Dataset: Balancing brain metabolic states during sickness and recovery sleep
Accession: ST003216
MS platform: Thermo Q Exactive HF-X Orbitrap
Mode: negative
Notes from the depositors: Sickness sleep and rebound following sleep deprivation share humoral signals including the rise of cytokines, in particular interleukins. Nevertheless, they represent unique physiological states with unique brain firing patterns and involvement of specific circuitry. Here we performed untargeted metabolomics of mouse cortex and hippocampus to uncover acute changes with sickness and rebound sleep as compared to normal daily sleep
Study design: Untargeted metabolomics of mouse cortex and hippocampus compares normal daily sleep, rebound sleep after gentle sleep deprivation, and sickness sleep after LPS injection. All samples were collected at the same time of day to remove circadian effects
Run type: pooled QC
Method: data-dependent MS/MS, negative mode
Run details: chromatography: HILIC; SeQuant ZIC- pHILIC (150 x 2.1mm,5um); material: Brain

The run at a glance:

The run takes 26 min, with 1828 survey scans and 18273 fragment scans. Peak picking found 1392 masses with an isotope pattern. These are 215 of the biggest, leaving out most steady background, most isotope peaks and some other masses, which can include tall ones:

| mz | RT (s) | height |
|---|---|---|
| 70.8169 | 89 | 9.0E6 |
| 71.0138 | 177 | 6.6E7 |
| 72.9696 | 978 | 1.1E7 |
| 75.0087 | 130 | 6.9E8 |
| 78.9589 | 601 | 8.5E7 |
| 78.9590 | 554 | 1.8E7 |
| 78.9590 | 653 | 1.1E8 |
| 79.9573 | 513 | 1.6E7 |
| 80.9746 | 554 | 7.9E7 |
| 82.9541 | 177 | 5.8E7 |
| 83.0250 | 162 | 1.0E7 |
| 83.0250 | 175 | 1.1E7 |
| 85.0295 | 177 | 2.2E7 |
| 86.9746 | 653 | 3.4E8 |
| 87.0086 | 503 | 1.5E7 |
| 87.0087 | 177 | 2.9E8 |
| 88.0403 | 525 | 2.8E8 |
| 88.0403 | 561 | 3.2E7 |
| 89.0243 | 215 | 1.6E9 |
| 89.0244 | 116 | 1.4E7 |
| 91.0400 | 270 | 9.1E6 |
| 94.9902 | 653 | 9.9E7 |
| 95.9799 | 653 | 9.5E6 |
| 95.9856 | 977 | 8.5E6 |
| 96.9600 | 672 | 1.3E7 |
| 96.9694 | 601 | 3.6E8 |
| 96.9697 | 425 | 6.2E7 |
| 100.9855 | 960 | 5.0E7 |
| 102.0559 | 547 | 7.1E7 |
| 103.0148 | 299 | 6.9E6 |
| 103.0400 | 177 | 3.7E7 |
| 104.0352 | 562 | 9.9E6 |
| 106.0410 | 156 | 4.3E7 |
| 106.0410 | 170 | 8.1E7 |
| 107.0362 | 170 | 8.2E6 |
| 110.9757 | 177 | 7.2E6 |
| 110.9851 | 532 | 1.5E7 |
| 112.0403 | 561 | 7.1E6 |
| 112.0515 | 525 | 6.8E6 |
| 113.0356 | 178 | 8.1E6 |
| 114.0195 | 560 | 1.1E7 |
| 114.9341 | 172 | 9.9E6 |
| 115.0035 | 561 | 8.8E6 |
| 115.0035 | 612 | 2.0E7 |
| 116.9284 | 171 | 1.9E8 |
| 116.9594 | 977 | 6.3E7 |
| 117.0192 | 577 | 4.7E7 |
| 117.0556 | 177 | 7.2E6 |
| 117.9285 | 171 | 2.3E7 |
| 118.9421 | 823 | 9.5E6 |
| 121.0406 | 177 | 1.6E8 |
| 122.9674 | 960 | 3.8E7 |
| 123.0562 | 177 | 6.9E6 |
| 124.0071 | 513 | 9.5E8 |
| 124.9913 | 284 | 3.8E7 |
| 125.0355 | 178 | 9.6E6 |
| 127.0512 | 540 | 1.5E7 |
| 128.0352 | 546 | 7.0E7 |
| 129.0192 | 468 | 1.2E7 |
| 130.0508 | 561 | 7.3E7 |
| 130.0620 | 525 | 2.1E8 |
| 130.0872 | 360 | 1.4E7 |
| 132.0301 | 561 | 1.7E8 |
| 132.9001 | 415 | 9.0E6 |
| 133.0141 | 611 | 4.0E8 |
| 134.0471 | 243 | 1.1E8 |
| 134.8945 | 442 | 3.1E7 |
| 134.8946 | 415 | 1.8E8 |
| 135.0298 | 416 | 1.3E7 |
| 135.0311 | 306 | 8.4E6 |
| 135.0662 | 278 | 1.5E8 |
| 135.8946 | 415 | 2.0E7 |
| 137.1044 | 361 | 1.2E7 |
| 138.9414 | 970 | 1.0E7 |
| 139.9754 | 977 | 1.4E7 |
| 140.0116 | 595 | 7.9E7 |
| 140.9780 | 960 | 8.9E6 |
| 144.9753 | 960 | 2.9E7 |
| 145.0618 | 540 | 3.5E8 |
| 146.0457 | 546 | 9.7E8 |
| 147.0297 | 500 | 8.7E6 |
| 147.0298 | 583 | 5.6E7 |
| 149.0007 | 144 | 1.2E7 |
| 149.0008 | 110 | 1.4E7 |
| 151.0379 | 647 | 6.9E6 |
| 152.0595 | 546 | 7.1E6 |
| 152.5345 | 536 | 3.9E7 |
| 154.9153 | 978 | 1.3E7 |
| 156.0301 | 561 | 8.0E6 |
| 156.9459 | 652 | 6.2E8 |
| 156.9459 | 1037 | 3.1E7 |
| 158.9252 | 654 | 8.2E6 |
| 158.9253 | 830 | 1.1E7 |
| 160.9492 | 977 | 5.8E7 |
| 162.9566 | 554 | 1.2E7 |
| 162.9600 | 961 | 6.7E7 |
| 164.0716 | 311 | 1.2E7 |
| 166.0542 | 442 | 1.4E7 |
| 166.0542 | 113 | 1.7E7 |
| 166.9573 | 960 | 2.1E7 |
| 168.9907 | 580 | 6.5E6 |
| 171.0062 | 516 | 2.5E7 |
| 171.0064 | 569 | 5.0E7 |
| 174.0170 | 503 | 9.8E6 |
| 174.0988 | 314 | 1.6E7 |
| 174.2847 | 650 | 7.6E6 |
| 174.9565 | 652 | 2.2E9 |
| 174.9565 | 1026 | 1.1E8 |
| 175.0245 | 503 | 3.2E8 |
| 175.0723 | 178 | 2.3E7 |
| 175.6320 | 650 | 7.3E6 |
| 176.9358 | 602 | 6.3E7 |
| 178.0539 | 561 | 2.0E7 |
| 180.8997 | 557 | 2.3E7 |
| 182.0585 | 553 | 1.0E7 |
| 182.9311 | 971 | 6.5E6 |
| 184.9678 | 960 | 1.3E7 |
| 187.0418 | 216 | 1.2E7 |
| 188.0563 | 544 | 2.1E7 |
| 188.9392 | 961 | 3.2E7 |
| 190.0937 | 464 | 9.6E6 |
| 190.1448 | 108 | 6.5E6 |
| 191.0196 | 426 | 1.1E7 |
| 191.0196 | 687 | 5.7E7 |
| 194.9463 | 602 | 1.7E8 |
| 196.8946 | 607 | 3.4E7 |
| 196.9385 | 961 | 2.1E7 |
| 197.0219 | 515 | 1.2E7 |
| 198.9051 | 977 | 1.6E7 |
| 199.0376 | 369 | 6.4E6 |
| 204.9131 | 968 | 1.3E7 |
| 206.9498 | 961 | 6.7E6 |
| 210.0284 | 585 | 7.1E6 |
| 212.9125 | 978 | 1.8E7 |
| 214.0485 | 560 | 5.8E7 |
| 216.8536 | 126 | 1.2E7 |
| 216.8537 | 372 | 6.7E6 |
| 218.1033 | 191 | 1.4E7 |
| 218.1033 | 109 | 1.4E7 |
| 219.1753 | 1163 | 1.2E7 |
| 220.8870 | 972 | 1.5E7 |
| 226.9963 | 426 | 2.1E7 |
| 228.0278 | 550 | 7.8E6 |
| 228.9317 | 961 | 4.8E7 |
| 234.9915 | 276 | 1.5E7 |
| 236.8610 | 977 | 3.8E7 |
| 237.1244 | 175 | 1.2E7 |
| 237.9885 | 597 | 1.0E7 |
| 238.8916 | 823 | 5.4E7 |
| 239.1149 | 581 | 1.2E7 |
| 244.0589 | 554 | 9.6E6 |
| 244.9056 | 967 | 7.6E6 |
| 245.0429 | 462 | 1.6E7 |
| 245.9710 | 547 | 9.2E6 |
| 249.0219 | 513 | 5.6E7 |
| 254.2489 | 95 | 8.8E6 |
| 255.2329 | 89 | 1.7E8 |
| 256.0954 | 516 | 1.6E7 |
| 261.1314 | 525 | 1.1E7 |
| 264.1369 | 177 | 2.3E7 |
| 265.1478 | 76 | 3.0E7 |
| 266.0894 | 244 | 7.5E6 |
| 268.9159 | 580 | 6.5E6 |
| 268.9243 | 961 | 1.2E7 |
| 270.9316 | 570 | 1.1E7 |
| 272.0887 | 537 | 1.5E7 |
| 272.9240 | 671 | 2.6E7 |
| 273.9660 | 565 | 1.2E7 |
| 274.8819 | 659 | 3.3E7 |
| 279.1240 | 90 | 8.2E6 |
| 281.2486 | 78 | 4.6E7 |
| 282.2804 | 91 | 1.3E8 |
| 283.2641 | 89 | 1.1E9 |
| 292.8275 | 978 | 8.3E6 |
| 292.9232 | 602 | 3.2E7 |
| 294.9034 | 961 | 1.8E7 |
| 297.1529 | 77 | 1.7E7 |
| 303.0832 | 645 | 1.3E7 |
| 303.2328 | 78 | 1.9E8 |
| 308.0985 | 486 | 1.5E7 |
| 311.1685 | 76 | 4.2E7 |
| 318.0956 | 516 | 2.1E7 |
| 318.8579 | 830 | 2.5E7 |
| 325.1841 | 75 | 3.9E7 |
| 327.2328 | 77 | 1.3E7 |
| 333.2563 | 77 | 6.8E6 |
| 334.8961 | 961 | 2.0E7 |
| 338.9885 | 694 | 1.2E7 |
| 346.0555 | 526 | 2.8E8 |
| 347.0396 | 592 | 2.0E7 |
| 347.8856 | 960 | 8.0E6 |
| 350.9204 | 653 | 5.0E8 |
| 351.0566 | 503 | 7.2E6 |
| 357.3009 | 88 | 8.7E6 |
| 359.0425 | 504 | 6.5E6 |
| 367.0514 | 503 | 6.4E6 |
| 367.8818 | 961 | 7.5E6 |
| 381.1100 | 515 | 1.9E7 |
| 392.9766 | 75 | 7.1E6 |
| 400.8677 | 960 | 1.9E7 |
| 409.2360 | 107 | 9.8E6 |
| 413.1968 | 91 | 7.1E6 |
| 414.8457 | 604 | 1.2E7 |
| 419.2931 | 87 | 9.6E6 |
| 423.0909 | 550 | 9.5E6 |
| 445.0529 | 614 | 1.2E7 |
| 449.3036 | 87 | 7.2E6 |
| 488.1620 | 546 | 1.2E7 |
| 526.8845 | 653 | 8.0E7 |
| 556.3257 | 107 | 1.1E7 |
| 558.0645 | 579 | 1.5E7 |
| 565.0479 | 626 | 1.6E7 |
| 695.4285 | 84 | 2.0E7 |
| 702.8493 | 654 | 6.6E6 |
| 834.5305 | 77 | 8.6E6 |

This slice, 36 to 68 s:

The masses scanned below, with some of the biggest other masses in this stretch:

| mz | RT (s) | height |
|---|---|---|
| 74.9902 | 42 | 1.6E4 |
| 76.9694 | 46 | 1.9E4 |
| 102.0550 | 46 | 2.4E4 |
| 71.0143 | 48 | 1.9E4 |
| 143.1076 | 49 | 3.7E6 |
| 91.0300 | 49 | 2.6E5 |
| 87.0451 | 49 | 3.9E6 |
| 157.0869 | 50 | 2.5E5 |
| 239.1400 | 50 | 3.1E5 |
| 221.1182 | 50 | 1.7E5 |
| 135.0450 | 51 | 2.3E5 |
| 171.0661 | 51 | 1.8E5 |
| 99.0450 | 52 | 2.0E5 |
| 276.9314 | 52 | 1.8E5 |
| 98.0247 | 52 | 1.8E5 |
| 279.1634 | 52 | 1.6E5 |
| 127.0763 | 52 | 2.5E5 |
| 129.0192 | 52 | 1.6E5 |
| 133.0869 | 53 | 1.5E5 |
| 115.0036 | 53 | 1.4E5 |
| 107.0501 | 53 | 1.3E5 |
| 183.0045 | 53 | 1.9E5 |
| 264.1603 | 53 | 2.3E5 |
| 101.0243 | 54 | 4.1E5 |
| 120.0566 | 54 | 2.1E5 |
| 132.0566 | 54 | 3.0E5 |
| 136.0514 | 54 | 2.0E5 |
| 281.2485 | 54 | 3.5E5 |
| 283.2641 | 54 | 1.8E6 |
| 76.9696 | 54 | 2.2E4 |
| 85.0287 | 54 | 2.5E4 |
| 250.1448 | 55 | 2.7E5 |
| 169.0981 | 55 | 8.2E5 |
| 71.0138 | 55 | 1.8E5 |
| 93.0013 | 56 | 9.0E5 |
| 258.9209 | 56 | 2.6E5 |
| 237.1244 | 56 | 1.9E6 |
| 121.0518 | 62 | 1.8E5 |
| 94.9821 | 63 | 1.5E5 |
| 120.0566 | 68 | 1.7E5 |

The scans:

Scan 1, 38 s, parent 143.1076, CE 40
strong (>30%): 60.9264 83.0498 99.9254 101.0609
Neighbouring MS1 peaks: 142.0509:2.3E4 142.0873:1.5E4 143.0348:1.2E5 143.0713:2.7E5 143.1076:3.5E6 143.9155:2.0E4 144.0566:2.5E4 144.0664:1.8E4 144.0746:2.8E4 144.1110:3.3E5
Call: Ion C8H15O2-, likely [M-H]- of C8H16O2; structure open. Confidence 0.85.

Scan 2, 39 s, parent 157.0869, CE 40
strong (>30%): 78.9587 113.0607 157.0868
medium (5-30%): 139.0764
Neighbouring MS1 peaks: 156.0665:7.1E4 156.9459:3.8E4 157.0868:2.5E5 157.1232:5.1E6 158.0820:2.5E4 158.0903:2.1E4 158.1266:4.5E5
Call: Ion C8H13O3-, likely [M-H]- of C8H14O3; structure open. Confidence 0.88. The spectrum may be mixed.
Ranked candidates for C8H14O3 [M-H]-: 32% 2-Oxooctanoic acid, CCCCCCC(=O)C(=O)O; 3% 1-(1-hydroxyethyl)cyclopentane-1-carboxylic acid, CC(O)C1(C(=O)O)CCCC1; 65% none of these

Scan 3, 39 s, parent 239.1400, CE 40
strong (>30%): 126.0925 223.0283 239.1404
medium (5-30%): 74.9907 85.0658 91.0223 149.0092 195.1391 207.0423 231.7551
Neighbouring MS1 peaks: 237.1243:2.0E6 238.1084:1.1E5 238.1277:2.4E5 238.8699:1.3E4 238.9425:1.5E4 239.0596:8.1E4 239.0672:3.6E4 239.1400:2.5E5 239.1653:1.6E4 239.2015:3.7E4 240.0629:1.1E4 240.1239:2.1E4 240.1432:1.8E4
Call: Best ion formula, uncertain: C12H19N2O3-.

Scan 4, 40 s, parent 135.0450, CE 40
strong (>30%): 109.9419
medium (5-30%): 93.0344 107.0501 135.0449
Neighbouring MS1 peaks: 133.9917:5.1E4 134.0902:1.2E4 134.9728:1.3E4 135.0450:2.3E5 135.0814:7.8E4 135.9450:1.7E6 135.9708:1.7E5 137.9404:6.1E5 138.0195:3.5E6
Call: Ion C8H7O2-, likely [M-H]- of C8H8O2; structure open. Much of the strong signal is not assigned to this ion.

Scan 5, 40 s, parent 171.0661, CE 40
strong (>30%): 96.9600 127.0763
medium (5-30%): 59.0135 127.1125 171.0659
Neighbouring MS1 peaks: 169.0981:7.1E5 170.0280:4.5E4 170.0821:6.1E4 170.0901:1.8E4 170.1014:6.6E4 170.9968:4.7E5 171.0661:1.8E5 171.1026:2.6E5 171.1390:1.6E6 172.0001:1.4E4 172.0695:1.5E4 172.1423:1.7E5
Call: The ion is C8H11O4-. The spectrum may be mixed.

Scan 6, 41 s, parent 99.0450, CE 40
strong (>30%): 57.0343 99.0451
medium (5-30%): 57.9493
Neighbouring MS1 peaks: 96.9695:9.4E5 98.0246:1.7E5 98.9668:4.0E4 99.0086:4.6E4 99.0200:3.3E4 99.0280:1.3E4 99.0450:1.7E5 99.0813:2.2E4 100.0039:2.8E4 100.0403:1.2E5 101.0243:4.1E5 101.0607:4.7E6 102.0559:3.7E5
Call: Likely penta-1,4-diene-2,4-diol, C=C(O)CC(=C)O (C5H8O2, [M-H]-). A better scan would help confirm this. Confidence 0.73. The spectrum may be mixed.
Ranked candidates for C5H8O2 [M-H]-: 73% penta-1,4-diene-2,4-diol, C=C(O)CC(=C)O; 27% none of these

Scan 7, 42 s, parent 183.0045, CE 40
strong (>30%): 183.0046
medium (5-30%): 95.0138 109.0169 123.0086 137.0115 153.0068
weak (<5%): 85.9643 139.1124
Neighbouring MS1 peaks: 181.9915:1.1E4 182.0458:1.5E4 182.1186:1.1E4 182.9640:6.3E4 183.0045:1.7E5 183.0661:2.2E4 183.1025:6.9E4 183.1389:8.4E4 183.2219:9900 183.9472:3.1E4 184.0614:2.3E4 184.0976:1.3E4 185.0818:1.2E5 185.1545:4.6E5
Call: Neutral formula C6H4N2O5 ([M-H]-); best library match 2,4-Dinitrophenol, SMILES [N+](=O)([O-])c1ccc(O)c([N+](=O)[O-])c1. Compound class: Benzenoids / Phenols.

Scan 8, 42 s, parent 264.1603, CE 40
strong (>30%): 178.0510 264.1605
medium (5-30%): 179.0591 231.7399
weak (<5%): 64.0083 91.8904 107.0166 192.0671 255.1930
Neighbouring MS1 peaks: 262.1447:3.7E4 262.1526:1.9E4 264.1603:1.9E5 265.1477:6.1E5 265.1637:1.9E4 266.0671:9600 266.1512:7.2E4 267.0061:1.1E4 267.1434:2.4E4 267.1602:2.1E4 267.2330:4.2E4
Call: Ion C15H22NO3-, likely [M-H]- of C15H23NO3; structure open. Confidence 0.96.

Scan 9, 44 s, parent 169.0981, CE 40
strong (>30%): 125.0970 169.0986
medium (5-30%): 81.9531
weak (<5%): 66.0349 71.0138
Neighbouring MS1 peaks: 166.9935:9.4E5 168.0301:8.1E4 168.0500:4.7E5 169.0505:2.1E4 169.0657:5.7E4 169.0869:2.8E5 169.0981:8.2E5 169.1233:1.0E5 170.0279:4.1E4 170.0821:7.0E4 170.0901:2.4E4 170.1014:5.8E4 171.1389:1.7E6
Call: The ion is C8H13N2O2-.

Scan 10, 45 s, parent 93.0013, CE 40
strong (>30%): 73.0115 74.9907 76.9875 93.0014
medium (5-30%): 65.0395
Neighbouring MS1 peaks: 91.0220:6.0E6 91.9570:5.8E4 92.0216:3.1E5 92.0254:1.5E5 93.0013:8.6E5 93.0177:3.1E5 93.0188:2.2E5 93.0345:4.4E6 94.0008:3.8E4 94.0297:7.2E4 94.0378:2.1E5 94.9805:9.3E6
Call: Best ion formula, uncertain: C2H5O2S-. This ion alone may not settle the call. The spectrum may be mixed.

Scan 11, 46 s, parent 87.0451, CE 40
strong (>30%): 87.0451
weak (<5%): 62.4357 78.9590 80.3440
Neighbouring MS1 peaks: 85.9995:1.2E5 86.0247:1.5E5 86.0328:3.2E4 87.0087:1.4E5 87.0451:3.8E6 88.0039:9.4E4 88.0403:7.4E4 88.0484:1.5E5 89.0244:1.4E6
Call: The ion is C4H7O2-. This ion alone may not settle the call.

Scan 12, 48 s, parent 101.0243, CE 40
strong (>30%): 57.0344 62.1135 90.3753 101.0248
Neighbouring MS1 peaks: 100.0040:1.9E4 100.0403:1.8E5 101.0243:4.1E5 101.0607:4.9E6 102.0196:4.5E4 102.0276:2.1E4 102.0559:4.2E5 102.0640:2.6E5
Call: The ion is C4H5O3-. This ion alone may not settle the call. The spectrum may be mixed.

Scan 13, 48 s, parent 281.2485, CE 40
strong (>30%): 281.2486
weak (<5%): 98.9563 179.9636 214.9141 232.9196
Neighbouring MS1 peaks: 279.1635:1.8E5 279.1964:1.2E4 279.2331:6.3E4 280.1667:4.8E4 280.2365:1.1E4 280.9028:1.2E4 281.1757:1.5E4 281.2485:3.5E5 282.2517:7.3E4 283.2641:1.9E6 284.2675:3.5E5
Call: The ion is C18H33O2-.

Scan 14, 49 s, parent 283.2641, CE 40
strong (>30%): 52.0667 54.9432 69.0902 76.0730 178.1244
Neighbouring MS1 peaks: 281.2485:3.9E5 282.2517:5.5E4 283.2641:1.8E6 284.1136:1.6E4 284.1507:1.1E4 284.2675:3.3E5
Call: The ion is C18H35O2-. Much of the strong signal is not assigned to this ion.

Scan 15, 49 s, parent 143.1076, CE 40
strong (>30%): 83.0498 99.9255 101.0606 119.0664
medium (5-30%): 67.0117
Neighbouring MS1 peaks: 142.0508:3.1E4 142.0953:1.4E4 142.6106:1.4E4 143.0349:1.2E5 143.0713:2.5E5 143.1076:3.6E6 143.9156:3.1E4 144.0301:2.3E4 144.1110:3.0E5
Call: Ion C8H15O2-, likely [M-H]- of C8H16O2; structure open. Much of the strong signal is not assigned to this ion.

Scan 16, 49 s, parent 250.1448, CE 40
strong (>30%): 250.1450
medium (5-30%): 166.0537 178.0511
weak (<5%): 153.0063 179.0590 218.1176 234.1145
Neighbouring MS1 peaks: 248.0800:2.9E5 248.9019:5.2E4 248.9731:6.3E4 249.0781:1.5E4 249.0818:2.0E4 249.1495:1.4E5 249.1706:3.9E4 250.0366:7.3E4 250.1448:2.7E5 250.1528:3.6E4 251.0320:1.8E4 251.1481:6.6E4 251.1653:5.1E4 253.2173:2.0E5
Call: Ion C14H20NO3-, likely [M-H]- of C14H21NO3; structure open. Confidence 0.90.

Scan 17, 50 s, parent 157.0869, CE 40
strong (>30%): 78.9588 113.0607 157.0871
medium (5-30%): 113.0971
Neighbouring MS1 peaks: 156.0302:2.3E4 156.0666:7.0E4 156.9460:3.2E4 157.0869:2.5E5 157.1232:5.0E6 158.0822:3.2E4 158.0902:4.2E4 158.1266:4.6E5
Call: Ion C8H13O3-, likely [M-H]- of C8H14O3; structure open. Confidence 0.86. The spectrum may be mixed.

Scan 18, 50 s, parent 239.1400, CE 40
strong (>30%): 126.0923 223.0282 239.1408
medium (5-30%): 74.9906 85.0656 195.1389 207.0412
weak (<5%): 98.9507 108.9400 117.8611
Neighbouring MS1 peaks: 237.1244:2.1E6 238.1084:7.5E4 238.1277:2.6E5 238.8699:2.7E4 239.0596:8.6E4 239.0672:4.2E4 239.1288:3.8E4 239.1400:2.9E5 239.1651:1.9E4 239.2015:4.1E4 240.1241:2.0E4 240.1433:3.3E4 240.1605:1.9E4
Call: Best ion formula, uncertain: C12H19N2O3-.

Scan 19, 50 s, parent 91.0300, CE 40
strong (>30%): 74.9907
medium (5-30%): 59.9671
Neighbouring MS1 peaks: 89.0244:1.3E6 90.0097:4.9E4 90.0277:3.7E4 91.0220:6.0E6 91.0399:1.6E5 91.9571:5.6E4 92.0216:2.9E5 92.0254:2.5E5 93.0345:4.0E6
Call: Best ion formula, uncertain: C5H3N2-. This ion alone may not settle the call. Much of the strong signal is not assigned to this ion. The spectrum may be mixed.

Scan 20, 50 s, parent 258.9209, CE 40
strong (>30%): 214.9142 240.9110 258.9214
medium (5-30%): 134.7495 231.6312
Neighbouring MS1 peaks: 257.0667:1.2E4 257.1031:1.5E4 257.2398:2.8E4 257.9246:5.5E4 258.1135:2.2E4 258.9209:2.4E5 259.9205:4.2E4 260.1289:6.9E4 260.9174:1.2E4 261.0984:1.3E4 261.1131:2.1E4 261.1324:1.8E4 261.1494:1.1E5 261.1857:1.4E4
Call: Reads as inorganic or metal-containing ion. Confidence 0.80.

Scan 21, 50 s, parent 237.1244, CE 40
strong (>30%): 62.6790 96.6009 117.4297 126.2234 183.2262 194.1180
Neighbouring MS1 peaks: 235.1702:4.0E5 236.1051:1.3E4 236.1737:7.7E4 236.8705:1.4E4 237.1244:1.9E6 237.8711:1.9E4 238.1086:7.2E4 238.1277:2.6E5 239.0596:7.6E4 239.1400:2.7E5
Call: Best ion formula, uncertain: C12H17N2O3-. A better scan would help confirm this. Much of the strong signal is not assigned to this ion.

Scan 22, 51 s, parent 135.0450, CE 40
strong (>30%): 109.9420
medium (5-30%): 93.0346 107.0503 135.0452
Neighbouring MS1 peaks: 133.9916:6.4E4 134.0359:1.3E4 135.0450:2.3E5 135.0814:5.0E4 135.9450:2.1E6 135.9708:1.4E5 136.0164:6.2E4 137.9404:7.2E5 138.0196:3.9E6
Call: Ion C8H7O2-, likely [M-H]- of C8H8O2; structure open. Much of the strong signal is not assigned to this ion.

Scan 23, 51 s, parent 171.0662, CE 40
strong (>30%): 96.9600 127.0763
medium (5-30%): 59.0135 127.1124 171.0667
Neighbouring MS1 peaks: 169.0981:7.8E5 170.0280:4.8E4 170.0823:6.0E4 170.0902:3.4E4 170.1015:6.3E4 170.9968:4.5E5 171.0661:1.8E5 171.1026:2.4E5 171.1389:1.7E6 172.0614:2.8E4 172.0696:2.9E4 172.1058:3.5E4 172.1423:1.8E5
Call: The ion is C8H11O4-. The spectrum may be mixed.

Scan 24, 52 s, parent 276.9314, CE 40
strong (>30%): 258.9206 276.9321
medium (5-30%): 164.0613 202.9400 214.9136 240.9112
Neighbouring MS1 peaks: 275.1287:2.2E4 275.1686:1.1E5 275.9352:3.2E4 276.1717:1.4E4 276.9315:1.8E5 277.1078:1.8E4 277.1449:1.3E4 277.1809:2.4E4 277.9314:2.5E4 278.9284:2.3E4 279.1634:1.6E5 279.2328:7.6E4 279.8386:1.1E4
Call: Losses from the precursor: H2O to 258.9206, 2 H2O to 240.9112.

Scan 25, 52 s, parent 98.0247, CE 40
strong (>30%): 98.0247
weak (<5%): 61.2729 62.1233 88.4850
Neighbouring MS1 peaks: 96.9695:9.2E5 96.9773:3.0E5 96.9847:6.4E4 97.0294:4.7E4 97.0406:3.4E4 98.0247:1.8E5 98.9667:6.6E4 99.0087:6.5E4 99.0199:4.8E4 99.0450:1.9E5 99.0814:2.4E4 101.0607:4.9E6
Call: The ion is C4H4NO2-. A better scan would help confirm this.

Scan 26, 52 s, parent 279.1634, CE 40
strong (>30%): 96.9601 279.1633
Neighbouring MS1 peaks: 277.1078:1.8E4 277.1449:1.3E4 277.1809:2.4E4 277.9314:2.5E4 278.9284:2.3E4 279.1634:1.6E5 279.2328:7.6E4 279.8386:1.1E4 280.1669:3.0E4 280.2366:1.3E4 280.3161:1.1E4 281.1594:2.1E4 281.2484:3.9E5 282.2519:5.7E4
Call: Ion C13H27O4S-, likely [M-H]- of C13H28O4S; structure open. Confidence 0.89. Likely class: Organic sulfuric acids and derivatives.

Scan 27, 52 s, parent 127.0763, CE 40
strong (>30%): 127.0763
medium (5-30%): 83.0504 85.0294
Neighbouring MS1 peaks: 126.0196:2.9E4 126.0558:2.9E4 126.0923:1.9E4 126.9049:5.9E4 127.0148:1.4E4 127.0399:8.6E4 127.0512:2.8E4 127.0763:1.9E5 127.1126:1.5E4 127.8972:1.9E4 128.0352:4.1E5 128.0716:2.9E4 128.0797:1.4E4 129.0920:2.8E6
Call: Ion C7H11O2-, likely [M-H]- of C7H12O2; structure open. Confidence 0.98.

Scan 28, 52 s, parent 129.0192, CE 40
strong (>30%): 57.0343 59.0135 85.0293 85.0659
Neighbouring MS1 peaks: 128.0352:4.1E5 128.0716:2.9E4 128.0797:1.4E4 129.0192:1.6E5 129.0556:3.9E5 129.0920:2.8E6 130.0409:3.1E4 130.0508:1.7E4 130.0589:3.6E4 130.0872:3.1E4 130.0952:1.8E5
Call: The ion is C5H5O4-. Confidence 1.00.

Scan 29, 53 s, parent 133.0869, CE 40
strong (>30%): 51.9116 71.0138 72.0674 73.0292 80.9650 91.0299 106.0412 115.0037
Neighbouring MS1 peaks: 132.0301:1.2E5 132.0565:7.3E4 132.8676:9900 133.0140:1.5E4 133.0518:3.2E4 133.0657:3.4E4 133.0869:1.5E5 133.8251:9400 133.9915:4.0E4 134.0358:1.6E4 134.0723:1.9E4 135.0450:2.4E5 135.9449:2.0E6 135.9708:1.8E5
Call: Ion C6H13O3-, likely [M-H]- of C6H14O3; structure open.

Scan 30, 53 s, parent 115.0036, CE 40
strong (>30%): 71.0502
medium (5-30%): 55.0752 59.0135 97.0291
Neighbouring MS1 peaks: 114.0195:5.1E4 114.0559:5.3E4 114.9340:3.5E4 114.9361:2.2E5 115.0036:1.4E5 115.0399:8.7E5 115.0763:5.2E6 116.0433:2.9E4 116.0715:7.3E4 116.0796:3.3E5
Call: The ion is C4H3O4-. The spectrum may be mixed.

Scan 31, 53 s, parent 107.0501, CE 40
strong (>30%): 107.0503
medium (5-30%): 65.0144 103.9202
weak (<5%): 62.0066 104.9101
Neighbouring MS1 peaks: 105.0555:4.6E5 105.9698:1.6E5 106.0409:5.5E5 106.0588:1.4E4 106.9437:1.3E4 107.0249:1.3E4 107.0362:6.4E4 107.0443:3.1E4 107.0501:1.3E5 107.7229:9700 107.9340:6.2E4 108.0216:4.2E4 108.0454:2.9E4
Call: The ion is C7H7O-.

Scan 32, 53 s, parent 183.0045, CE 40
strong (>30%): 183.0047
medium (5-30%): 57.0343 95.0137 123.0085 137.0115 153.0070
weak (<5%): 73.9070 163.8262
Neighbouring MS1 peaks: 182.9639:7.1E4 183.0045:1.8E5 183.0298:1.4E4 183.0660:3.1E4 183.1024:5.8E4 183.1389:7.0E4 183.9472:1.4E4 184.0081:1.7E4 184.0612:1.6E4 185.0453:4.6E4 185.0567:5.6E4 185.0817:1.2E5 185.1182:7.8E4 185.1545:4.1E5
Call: The ion is C6H3N2O5-. The spectrum may be mixed.

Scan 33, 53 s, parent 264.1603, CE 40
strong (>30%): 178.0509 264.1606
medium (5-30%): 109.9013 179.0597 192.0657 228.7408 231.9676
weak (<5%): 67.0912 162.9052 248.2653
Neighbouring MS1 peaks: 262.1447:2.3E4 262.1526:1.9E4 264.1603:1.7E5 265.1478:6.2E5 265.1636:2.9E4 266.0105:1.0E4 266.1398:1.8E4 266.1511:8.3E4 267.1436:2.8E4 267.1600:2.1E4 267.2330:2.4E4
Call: Ion C15H22NO3-, likely [M-H]- of C15H23NO3; structure open. A better scan would help confirm this. Confidence 0.73.

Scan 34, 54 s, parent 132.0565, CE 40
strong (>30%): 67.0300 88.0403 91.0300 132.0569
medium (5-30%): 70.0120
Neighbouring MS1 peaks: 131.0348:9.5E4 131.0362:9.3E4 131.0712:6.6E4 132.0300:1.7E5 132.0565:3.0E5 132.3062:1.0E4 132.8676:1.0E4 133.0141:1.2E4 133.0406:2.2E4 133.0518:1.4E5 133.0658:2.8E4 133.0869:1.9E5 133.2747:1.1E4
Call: Ion C7H6N3-, likely [M-H]- of C7H7N3; structure open. Confidence 0.76.

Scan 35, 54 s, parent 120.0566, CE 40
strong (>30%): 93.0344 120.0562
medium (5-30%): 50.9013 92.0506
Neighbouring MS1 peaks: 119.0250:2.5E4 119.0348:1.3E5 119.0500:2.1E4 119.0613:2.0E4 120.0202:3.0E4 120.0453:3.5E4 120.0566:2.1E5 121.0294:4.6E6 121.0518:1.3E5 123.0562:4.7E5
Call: Ion C6H6N3-, likely [M-H]- of C6H7N3; structure open.

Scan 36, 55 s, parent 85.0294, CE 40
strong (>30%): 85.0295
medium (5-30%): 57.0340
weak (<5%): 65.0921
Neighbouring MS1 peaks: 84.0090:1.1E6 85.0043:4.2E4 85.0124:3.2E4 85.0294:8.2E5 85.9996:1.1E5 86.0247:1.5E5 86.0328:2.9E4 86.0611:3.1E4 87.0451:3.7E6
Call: Ion C4H5O2-, likely [M-H]- of C4H6O2; structure open. Confidence 0.88.

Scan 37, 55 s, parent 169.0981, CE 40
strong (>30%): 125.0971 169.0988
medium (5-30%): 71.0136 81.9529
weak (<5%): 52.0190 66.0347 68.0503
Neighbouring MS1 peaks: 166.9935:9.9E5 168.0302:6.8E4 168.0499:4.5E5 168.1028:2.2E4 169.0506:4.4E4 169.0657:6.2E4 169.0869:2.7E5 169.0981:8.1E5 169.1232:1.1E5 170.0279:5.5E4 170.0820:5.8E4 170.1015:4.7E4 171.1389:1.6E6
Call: The ion is C8H13N2O2-.

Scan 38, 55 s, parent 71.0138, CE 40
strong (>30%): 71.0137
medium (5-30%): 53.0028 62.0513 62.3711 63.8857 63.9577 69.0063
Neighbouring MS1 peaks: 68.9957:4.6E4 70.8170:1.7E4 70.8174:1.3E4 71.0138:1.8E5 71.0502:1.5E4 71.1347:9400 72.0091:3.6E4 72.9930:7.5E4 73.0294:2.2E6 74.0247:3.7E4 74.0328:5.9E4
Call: Ion C3H3O2-, likely [M-H]- of C3H4O2; structure open.

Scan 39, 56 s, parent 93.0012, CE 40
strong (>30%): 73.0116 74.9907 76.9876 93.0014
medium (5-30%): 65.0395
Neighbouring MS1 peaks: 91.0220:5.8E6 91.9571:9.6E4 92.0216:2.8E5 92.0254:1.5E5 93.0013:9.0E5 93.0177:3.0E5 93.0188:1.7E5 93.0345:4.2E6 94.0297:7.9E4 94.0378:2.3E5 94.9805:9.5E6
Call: Best ion formula, uncertain: C2H5O2S-. This ion alone may not settle the call. The spectrum may be mixed.

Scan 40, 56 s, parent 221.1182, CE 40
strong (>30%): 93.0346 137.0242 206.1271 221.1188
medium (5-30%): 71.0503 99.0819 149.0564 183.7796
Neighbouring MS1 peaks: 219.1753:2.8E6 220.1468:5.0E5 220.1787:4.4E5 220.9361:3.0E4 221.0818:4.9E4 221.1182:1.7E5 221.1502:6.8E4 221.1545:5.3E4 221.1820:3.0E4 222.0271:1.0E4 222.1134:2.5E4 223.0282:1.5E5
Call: [M-H]- of C13H18O3; a weak lead is Hexyl salicylate, CCCCCCOC(=O)c1ccccc1O or something close to it. Confidence 0.51. Likely class: Benzene and substituted derivatives. The spectrum may be mixed.
Ranked candidates for C13H18O3 [M-H]-: 39% Hexyl salicylate, CCCCCCOC(=O)c1ccccc1O; 61% none of these

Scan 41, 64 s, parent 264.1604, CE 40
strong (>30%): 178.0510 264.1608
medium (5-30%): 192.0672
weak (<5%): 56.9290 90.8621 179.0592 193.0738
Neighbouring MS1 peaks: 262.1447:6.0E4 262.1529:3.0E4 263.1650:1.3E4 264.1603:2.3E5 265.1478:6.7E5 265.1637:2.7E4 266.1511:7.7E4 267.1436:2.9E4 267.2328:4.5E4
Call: Ion C15H22NO3-, likely [M-H]- of C15H23NO3; structure open. Confidence 0.98.

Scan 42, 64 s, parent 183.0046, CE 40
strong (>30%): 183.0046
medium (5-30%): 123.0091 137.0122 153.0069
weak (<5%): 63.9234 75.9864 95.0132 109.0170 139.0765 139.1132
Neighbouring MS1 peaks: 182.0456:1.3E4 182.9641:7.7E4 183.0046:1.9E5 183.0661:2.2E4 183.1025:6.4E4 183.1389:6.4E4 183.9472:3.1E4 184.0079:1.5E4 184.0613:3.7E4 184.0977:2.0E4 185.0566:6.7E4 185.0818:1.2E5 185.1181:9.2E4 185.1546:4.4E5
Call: [M-H]-, C6H4N2O5, O=[N+]([O-])c1ccc(O)c([N+](=O)[O-])c1, 2,4-Dinitrophenol [level 2]. Compound class: Benzenoids > Phenols.

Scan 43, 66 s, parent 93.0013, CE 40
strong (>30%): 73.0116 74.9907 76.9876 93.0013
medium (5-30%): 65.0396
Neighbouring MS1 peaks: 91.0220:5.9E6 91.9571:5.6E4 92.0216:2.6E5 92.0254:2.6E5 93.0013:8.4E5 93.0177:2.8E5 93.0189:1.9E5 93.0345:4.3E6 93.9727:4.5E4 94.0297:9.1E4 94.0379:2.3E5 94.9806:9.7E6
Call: Best ion formula, uncertain: C2H5O2S-. This ion alone may not settle the call. The spectrum may be mixed.

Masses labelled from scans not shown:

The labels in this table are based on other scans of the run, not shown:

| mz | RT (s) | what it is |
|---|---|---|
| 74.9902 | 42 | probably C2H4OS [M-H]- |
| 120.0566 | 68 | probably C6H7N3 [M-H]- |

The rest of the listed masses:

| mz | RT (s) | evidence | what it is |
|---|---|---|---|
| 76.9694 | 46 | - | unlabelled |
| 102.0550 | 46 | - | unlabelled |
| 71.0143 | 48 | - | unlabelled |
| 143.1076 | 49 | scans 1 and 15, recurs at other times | probably C8H16O2 [M-H]- (perhaps background, or a peak's tail) |
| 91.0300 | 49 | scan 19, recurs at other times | tentatively C5H3N2- (the spectrum may be mixed) (perhaps background, or a peak's tail) |
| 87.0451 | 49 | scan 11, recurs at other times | probably C4H7O2- (perhaps background, or a peak's tail) |
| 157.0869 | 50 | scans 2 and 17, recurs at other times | probably C8H14O3 [M-H]- (the spectrum may be mixed) (perhaps background, or a peak's tail) |
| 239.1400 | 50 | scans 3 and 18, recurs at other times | tentatively C12H19N2O3- (perhaps background, or a peak's tail) |
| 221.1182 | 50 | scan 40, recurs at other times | tentatively Hexyl salicylate or an isomer, C13H18O3 [M-H]- (the spectrum may be mixed) (perhaps background, or a peak's tail) |
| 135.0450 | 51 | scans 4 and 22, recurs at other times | probably C8H8O2 [M-H]- (the spectrum may be mixed) (perhaps background, or a peak's tail) |
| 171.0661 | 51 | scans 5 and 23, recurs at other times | probably C8H11O4- (the spectrum may be mixed) (perhaps background, or a peak's tail) |
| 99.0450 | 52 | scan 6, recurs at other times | likely penta-1,4-diene-2,4-diol, C5H8O2 [M-H]- (the spectrum may be mixed) (perhaps background, or a peak's tail) |
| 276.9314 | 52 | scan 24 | unlabelled |
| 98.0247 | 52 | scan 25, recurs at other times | probably C4H4NO2- (perhaps background, or a peak's tail) |
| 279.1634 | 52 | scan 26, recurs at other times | probably C13H28O4S [M-H]- (perhaps background, or a peak's tail) |
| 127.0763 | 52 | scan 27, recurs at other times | probably C7H12O2 [M-H]- (perhaps background, or a peak's tail) |
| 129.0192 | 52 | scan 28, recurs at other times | C5H5O4- (perhaps background, or a peak's tail) |
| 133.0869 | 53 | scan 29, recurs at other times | probably C6H14O3 [M-H]- (perhaps background, or a peak's tail) |
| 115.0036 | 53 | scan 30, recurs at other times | probably C4H3O4- (the spectrum may be mixed) (perhaps background, or a peak's tail) |
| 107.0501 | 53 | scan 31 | probably C7H7O- |
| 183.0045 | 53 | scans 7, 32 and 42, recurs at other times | putatively 2,4-Dinitrophenol, C6H4N2O5 [M-H]- (perhaps background, or a peak's tail) |
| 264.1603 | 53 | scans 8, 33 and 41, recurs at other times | probably C15H23NO3 [M-H]- (perhaps background, or a peak's tail) |
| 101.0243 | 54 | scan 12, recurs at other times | probably C4H5O3- (the spectrum may be mixed) (perhaps background, or a peak's tail) |
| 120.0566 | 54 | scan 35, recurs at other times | probably C6H7N3 [M-H]- (perhaps background, or a peak's tail) |
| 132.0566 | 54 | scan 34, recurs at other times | probably C7H7N3 [M-H]- (perhaps background, or a peak's tail) |
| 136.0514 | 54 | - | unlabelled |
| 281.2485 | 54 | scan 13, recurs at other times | probably C18H33O2- (perhaps background, or a peak's tail) |
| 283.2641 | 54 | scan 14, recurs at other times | probably C18H35O2- (the spectrum may be mixed) (perhaps background, or a peak's tail) |
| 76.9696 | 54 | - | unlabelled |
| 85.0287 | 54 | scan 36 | probably C4H6O2 [M-H]- |
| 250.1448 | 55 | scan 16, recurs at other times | probably C14H21NO3 [M-H]- (perhaps background, or a peak's tail) |
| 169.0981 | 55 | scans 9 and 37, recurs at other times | probably C8H13N2O2- (perhaps background, or a peak's tail) |
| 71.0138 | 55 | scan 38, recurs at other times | probably C3H4O2 [M-H]- (perhaps background, or a peak's tail) |
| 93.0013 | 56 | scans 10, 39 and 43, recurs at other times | tentatively C2H5O2S- (the spectrum may be mixed) (perhaps background, or a peak's tail) |
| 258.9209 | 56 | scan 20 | probably an inorganic or metal-containing ion |
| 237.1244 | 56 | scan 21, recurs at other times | tentatively C12H17N2O3- (the spectrum may be mixed) (perhaps background, or a peak's tail) |
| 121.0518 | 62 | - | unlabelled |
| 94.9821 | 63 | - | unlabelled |